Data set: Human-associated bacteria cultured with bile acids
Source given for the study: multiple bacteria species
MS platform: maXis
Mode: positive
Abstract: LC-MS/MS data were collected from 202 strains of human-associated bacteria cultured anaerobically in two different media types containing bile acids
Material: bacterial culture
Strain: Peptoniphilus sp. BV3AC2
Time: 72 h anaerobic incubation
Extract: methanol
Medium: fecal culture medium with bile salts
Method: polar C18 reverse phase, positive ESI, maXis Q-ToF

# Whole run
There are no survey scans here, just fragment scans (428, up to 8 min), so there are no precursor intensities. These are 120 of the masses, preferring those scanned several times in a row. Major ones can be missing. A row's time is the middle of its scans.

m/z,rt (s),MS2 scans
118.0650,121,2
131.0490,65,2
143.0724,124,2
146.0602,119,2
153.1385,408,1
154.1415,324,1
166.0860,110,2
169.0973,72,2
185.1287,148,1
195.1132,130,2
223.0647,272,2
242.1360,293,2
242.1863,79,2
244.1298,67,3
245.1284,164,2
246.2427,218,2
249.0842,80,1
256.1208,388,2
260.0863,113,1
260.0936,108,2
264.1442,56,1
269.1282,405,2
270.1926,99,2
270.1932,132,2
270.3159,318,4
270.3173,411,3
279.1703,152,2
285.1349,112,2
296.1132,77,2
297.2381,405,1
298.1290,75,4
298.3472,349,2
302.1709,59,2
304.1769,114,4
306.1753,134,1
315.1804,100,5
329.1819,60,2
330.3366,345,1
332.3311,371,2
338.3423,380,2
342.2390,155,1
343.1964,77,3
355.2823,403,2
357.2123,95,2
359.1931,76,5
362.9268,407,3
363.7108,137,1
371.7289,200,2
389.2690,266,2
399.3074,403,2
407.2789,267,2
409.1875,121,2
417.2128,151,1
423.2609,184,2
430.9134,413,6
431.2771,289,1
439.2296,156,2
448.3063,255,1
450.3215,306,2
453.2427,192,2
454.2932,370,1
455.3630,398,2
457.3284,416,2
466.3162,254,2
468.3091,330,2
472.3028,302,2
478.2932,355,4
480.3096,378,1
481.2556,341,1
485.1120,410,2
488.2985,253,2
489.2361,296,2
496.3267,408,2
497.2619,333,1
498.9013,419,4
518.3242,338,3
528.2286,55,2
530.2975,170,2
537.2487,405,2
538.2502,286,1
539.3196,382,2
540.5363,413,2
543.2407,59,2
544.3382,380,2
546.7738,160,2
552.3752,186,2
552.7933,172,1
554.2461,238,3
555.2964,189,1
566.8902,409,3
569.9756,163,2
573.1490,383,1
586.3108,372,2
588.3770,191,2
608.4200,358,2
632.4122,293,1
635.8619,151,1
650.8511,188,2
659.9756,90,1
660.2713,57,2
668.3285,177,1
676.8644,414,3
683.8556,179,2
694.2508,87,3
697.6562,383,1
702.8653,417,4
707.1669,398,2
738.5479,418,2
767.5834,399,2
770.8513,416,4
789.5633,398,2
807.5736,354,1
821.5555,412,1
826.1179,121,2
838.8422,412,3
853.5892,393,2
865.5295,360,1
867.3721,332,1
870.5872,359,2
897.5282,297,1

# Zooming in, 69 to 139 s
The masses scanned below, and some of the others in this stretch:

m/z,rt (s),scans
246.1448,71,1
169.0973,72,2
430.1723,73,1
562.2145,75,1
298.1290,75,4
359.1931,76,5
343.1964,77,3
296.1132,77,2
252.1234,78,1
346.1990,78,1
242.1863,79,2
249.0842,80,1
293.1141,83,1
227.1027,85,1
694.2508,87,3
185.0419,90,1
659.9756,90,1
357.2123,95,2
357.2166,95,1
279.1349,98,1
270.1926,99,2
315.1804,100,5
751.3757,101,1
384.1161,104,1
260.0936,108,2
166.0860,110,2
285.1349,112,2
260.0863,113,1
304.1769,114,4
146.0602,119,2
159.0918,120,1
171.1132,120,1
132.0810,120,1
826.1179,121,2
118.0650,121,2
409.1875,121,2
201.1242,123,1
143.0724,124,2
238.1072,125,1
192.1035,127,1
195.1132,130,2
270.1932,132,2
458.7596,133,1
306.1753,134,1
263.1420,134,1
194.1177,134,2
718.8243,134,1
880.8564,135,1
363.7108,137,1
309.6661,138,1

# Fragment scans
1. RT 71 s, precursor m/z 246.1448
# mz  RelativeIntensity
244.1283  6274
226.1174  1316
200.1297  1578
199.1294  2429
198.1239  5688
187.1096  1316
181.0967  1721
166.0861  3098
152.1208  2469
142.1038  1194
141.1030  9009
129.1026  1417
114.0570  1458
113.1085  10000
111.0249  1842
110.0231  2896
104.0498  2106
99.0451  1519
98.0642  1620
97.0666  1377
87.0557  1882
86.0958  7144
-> Ion C10H20N3O4+, likely [M+H]+ of C10H19N3O4; structure open. This scan alone may not settle the call. (p = 0.90).
Chance of each structure for C10H19N3O4 [M+H]+: Asn-Leu, CC(C)CC(NC(=O)C(N)CC(N)=O)C(=O)O, p=45%; other, p=55%
Assigned peaks: 198.1239 C9H16N3O2+ loss of CH4O2; 181.0967 C9H13N2O2+; 166.0861 C9H12NO2+; 141.1030 C7H13N2O+; 129.1026 C6H13N2O+; 110.0231 C5H4NO2+; 104.0498 C7H6N+; 99.0451 C5H7O2+; 87.0557 C3H7N2O+; 86.0958 C5H12N+

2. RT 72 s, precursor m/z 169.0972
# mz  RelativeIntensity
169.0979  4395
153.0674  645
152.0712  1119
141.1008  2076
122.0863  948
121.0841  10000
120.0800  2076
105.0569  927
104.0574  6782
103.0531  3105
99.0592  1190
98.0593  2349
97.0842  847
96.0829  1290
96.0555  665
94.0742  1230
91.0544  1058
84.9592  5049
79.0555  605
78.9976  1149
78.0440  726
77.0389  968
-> Best ion formula, uncertain: C8H13N2O2+.

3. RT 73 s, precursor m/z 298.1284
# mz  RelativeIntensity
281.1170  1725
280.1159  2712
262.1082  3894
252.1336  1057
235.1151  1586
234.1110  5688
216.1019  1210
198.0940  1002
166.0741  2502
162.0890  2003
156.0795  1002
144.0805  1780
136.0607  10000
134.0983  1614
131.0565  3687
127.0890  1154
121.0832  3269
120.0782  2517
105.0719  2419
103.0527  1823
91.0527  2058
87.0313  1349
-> Ion C14H20NO6+, likely [M+H]+ of C14H19NO6; structure open. This scan alone may not settle the call. (p = 0.90).
Chance of each structure for C14H19NO6 [M+H]+: O=C(O)C(Cc1ccccc1)NCC(=O)C(O)C(O)CO, p=16%; O=C(O)C(Cc1ccccc1)NCC1(O)OCC(O)C1O, p=12%; other, p=72%
Assigned peaks: 262.1082 C14H16NO4+ loss of 2 H2O; 216.1019 C13H14NO2+; 144.0805 C10H10N+; 136.0607 C4H10NO4+

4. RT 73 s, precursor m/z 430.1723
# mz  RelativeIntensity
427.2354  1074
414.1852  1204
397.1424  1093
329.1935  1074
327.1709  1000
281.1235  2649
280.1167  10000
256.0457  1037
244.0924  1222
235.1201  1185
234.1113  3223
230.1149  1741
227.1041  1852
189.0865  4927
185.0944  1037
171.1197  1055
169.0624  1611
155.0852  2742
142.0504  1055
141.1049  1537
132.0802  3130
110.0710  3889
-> Ion C19H28NO10+, likely [M+H]+ of C19H27NO10; structure open. This scan alone may not settle the call. (p = 0.84).
Assigned peaks: 281.1235 C11H21O8+; 280.1167 C14H18NO5+; 256.0457 C10H10NO7+; 235.1201 C13H17NO3+•; 234.1113 C13H16NO3+; 155.0852 C12H11+; 142.0504 C6H8NO3+; 132.0802 C9H10N+

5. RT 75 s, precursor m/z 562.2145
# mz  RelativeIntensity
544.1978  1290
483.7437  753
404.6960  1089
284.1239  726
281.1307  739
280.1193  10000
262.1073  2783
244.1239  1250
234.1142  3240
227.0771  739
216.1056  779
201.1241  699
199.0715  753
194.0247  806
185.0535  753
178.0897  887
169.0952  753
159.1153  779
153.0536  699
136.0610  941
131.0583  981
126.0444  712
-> Best ion formula, uncertain: C24H36NO14+. This scan alone may not settle the call. (p = 0.71).
Assigned peaks: 280.1193 C14H18NO5+; 262.1073 C14H16NO4+; 244.1239 C19H16+•; 227.0771 C7H15O8+; 136.0610 C4H10NO4+

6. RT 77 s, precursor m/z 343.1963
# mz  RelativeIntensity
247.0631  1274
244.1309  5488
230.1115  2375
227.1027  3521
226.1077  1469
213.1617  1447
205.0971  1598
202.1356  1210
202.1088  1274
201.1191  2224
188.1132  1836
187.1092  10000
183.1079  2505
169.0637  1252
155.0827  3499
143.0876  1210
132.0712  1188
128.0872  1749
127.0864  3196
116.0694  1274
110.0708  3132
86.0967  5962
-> Best ion formula, uncertain: C15H27N4O5+. This scan alone may not settle the call.

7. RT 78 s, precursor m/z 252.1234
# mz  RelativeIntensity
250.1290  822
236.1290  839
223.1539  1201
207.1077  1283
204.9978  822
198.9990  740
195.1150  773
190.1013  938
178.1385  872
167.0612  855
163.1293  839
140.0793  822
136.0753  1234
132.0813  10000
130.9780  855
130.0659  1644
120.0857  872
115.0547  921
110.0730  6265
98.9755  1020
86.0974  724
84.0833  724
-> Best ion formula, uncertain: C13H18NO4+. (p = 0.61).
Chance of each structure for C13H17NO4 [M+H]+: COC(=O)C=C(C)NC(C(=O)O)C1=CCC=CC1, p=15%; other, p=85%
Assigned peaks: 136.0753 C8H10NO+; 132.0813 C9H10N+; 130.0659 C9H8N+; 115.0547 C9H7+; 86.0974 C5H12N+

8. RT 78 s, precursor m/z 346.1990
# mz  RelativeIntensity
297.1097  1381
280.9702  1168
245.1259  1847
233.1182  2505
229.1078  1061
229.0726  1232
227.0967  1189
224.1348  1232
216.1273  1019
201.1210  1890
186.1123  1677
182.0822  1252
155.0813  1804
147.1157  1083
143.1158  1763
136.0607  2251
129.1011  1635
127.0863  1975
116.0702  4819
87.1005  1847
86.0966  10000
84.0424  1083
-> Ion C15H28N3O6+, likely [M+H]+ of C15H27N3O6; structure open. This scan alone may not settle the call. (p = 0.79).
Assigned peaks: 233.1182 C14H17O3+; 229.1078 C11H17O5+; 186.1123 C9H16NO3+; 182.0822 C9H12NO3+; 155.0813 C7H11N2O2+; 136.0607 C4H10NO4+; 127.0863 C6H11N2O+; 116.0702 C5H10NO2+; 86.0966 C5H12N+

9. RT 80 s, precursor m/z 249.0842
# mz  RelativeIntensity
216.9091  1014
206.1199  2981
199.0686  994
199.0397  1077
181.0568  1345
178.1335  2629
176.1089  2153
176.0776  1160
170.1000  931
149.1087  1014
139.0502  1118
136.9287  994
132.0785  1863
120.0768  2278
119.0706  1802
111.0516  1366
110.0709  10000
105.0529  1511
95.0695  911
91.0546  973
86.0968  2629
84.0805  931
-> Best ion formula, uncertain: C10H14N2NaO4+. This scan alone may not settle the call.

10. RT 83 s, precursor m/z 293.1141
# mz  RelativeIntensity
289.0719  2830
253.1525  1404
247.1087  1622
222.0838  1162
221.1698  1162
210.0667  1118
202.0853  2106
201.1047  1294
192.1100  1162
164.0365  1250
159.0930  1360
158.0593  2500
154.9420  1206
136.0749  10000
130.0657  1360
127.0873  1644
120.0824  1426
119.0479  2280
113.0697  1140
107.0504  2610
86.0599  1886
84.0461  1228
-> Best ion formula, uncertain: C14H17N2O5+.

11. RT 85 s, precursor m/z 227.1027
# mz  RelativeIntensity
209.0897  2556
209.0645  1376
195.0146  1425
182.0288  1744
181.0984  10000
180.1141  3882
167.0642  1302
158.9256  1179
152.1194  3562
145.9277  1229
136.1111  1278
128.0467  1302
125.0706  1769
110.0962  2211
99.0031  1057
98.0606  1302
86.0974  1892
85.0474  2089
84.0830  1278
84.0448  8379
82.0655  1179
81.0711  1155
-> Ion C10H15N2O4+, likely [M+H]+ of C10H14N2O4; structure open.

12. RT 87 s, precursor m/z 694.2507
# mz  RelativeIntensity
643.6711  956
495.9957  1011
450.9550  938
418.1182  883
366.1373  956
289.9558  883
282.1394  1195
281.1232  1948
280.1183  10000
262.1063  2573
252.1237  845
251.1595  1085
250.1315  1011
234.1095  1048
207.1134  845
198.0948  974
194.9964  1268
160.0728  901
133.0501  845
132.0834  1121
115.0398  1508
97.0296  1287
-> Best ion formula, uncertain: C29H44NO18+. This scan alone may not settle the call. (p = 0.74).
Assigned peaks: 418.1182 C13H24NO14+; 366.1373 C14H24NO10+; 282.1394 C22H18+•; 280.1183 C14H18NO5+; 262.1063 C14H16NO4+; 252.1237 C13H18NO4+; 133.0501 C5H9O4+; 115.0398 C5H7O3+

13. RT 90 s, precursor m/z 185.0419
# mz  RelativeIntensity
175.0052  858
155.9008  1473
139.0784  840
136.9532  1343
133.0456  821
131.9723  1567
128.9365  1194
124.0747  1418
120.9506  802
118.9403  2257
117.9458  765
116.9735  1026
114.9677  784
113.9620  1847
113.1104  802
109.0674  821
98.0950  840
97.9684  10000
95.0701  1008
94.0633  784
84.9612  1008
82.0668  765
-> Best ion formula, uncertain: C12H9S+. Some main peaks are unassigned, so the spectrum may be mixed.

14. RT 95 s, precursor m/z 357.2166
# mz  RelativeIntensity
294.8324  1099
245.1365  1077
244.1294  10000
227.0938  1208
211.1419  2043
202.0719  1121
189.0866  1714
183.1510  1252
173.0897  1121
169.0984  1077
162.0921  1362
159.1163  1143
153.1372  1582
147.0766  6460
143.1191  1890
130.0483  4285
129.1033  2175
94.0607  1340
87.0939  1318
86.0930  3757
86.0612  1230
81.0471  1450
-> Best ion formula, uncertain: C21H29N2O3+. This scan alone may not settle the call. Some main peaks are unassigned, so the spectrum may be mixed.

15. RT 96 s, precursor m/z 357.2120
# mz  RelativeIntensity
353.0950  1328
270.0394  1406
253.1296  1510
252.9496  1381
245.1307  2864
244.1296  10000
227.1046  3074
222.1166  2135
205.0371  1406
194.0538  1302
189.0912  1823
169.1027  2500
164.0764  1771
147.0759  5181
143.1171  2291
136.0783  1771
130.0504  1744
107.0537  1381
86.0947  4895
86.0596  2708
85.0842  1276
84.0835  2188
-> Best ion formula, uncertain: C16H29N4O5+. This scan alone may not settle the call.

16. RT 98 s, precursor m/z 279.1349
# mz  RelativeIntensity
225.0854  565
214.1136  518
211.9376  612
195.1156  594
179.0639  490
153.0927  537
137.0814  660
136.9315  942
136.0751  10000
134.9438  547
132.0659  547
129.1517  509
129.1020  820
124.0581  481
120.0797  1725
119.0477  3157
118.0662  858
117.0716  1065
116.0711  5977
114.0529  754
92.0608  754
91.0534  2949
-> Ion C14H19N2O4+, likely [M+H]+ of C14H18N2O4; structure open. This scan alone may not settle the call. (p = 0.84).
Assigned peaks: 136.0751 C8H10NO+; 132.0659 C5H10NO3+; 129.1020 C6H13N2O+; 116.0711 C5H10NO2+; 91.0534 C7H7+

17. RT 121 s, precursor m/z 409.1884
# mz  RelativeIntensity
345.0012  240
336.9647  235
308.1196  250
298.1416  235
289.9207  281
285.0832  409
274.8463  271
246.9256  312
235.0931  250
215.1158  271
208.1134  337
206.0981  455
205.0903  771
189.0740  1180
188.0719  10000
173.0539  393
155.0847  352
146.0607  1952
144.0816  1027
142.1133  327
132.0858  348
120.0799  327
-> Best ion formula, uncertain: C22H30KN2O3+. (p = 0.55).
Assigned peaks: 188.0719 C9H13KN2+•; 146.0607 C9H8NO+; 144.0816 C10H10N+

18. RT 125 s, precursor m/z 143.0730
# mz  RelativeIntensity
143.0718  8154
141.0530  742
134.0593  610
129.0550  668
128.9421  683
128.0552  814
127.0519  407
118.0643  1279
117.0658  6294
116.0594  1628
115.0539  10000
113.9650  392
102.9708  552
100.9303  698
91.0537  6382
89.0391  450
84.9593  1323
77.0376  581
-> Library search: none. Formula: undetermined. Small ions: 115.0539 C9H7+.

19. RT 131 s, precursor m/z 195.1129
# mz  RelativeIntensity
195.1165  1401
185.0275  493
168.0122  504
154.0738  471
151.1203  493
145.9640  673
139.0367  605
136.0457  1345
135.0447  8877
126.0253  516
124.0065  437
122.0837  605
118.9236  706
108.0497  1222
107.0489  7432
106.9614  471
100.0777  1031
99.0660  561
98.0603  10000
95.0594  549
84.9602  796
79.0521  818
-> Ion formula C10H15N2O2+; adduct and structure open. This scan alone may not settle the call. (p = 0.96).
Assigned peaks: 135.0447 C8H7O2+ loss of C2H8N2; 107.0489 C7H7O+ loss of C3H8N2O; 98.0603 C5H8NO+ loss of C5H7NO; 95.0594 C5H7N2+

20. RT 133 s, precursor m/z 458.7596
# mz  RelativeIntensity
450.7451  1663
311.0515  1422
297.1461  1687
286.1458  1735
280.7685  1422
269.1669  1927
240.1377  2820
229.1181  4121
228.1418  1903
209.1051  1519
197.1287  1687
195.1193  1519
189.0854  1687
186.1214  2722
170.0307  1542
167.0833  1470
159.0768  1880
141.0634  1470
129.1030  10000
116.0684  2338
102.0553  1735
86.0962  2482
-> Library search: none. Formula: undetermined. Small ions: 129.1030 C6H13N2O+, 102.0553 C4H8NO2+, 86.0962 C5H12N+. Commonly read as 86.0962 (leucine or isoleucine immonium), though other structures fit.

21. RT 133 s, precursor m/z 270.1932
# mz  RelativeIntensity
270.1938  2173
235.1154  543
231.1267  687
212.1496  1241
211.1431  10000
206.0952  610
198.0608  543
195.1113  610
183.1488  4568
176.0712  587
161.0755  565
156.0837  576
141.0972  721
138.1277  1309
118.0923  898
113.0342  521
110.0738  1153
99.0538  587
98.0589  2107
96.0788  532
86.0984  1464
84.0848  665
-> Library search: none. Candidate ion formulas, none certain: C12H24N5O2+, score 0.50. The first would be C12H23N5O2 as [M+H]+. Assuming C12H24N5O2+: assigned product ions: 212.1496 C9H18N5O+, 211.1431 C11H19N2O2+, 183.1488 C10H19N2O+, 138.1277 C9H16N+, 113.0342 C4H5N2O2+.

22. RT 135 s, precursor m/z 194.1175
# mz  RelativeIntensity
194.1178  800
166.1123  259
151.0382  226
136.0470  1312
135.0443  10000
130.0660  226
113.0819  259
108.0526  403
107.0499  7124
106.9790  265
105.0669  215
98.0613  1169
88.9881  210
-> Ion formula C11H16NO2+; adduct and structure open. This scan alone may not settle the call. (p = 0.97).
Assigned peaks: 194.1178 C11H16NO2+ precursor; 135.0443 C8H7O2+ loss of C3H9N; 107.0499 C7H7O+ loss of C4H9NO

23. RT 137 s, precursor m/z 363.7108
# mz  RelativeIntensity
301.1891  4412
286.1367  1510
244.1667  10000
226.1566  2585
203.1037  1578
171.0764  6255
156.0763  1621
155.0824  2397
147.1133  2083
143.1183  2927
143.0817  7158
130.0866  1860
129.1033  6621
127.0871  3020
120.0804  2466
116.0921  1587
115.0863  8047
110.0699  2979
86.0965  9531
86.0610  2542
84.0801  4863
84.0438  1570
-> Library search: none. Formula: undetermined. Small ions: 156.0763 C6H10N3O2+, 143.1183 C7H15N2O+, 130.0866 C6H12NO2+, 127.0871 C6H11N2O+, 120.0804 C8H10N+, 115.0863 C5H11N2O+, 86.0965 C5H12N+, 86.0610 C4H8NO+, 84.0801 C5H10N+, 84.0438 C4H6NO+. Commonly read as 120.0804 (phenylalanine immonium), 86.0965 (leucine or isoleucine immonium), 84.0801 (lysine or pipecolate immonium), though other structures fit.

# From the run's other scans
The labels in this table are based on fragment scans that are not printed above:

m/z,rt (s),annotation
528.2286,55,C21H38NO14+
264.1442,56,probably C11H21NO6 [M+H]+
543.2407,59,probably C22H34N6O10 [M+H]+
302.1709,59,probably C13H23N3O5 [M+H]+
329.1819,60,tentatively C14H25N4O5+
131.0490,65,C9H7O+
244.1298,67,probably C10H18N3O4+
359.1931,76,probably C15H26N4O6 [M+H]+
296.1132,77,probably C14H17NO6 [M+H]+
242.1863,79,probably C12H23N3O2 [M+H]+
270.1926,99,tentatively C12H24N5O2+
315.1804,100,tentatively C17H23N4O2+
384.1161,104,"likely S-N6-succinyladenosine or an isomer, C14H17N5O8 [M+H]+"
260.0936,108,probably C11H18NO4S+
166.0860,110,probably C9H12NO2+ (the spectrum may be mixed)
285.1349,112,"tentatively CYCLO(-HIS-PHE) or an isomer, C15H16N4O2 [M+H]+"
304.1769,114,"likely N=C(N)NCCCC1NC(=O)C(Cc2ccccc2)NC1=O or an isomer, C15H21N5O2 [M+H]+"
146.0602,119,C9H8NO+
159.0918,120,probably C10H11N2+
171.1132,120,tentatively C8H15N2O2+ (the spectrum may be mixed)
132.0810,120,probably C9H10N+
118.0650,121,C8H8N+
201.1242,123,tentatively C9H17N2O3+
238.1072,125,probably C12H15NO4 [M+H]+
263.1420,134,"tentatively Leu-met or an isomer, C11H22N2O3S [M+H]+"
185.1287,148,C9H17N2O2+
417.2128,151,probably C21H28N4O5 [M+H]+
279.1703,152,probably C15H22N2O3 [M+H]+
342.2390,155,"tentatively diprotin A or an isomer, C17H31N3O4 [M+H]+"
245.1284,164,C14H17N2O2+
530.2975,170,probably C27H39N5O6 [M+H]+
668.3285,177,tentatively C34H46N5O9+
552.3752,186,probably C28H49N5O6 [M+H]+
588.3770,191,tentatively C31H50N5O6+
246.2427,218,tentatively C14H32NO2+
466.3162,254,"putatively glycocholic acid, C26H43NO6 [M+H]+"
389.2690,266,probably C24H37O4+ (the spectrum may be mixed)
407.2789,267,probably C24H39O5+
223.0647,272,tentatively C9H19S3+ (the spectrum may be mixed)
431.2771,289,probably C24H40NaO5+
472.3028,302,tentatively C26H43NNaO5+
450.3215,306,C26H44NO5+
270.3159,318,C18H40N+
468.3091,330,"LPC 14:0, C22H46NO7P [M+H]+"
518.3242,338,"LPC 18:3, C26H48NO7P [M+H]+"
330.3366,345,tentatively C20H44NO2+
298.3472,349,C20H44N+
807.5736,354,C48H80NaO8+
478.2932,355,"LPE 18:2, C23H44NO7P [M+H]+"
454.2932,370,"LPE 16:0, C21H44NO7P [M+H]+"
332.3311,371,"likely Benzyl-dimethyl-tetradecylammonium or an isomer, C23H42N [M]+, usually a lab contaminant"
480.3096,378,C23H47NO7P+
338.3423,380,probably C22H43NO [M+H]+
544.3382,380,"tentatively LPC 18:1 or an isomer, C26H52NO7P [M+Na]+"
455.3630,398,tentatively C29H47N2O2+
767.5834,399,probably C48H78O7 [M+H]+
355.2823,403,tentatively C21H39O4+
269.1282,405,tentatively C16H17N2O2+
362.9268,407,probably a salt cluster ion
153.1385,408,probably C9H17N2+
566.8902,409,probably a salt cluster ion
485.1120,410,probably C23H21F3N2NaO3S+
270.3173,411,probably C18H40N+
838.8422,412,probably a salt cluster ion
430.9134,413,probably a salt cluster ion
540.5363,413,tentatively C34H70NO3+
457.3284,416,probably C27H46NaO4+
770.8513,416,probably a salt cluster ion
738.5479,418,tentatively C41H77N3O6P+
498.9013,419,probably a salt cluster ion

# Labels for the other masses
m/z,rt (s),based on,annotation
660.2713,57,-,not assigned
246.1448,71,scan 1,probably C10H19N3O4 [M+H]+
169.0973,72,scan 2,tentatively C8H13N2O2+
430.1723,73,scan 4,probably C19H27NO10 [M+H]+
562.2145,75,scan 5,tentatively C24H36NO14+
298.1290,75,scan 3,probably C14H19NO6 [M+H]+
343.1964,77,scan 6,tentatively C15H27N4O5+
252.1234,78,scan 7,tentatively C13H18NO4+
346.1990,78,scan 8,probably C15H27N3O6 [M+H]+
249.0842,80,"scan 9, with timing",probably [M+Na]+ of the molecule that gives 227.1027 (C10H14N2O4)
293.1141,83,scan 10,tentatively C14H17N2O5+
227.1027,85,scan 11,probably C10H14N2O4 [M+H]+
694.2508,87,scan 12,tentatively C29H44NO18+
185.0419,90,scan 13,tentatively C12H9S+ (the spectrum may be mixed)
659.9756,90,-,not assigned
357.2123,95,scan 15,tentatively C16H29N4O5+
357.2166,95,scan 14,tentatively C21H29N2O3+ (the spectrum may be mixed)
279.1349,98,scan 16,probably C14H18N2O4 [M+H]+
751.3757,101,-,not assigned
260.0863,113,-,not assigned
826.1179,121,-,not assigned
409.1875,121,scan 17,tentatively C22H30KN2O3+
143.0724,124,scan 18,not assigned
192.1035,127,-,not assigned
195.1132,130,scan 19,probably C10H15N2O2+
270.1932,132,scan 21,not assigned
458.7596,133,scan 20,not assigned
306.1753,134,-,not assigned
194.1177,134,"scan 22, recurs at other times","probably C11H16NO2+ (perhaps background, or a peak's tail)"
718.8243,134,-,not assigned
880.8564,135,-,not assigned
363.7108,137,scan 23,not assigned
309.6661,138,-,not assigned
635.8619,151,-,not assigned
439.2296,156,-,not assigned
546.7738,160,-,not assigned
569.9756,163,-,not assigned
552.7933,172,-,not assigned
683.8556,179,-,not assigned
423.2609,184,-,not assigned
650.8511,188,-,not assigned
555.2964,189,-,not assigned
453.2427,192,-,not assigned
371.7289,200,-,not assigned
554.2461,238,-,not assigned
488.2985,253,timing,probably [M+Na]+ of the molecule that gives 466.3162 (putatively glycocholic acid)
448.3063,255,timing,probably [M+H-H2O]+ of the molecule that gives 466.3162 (putatively glycocholic acid)
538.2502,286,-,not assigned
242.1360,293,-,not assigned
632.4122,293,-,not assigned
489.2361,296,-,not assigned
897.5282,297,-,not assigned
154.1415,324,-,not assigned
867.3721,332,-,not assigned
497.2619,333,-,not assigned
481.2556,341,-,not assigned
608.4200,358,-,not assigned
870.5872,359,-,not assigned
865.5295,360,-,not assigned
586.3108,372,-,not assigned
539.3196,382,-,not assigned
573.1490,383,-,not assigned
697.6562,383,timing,probably [2M+Na]+ of the molecule that gives 338.3423 (C22H43NO)
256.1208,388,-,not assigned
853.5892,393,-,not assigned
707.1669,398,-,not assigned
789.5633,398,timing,probably [M+Na]+ of the molecule that gives 767.5834 (C48H78O7)
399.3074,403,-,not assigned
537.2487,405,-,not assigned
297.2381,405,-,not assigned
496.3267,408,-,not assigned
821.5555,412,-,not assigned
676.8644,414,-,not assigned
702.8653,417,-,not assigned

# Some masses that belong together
- At 85 s, 2 masses probably come from one molecule, C10H14N2O4: 227.1027 [M+H]+ and 249.0842 [M+Na]+.
- At 254 s, 3 masses probably come from one molecule, putatively glycocholic acid (C26H43NO6): 466.3162 [M+H]+, 488.2985 [M+Na]+ and 448.3063 [M+H-H2O]+.
- At 380 s, 2 masses probably come from one molecule, C22H43NO: 338.3423 [M+H]+ and 697.6562 [2M+Na]+.
- At 399 s, 2 masses probably come from one molecule, C48H78O7: 767.5834 [M+H]+ and 789.5633 [M+Na]+.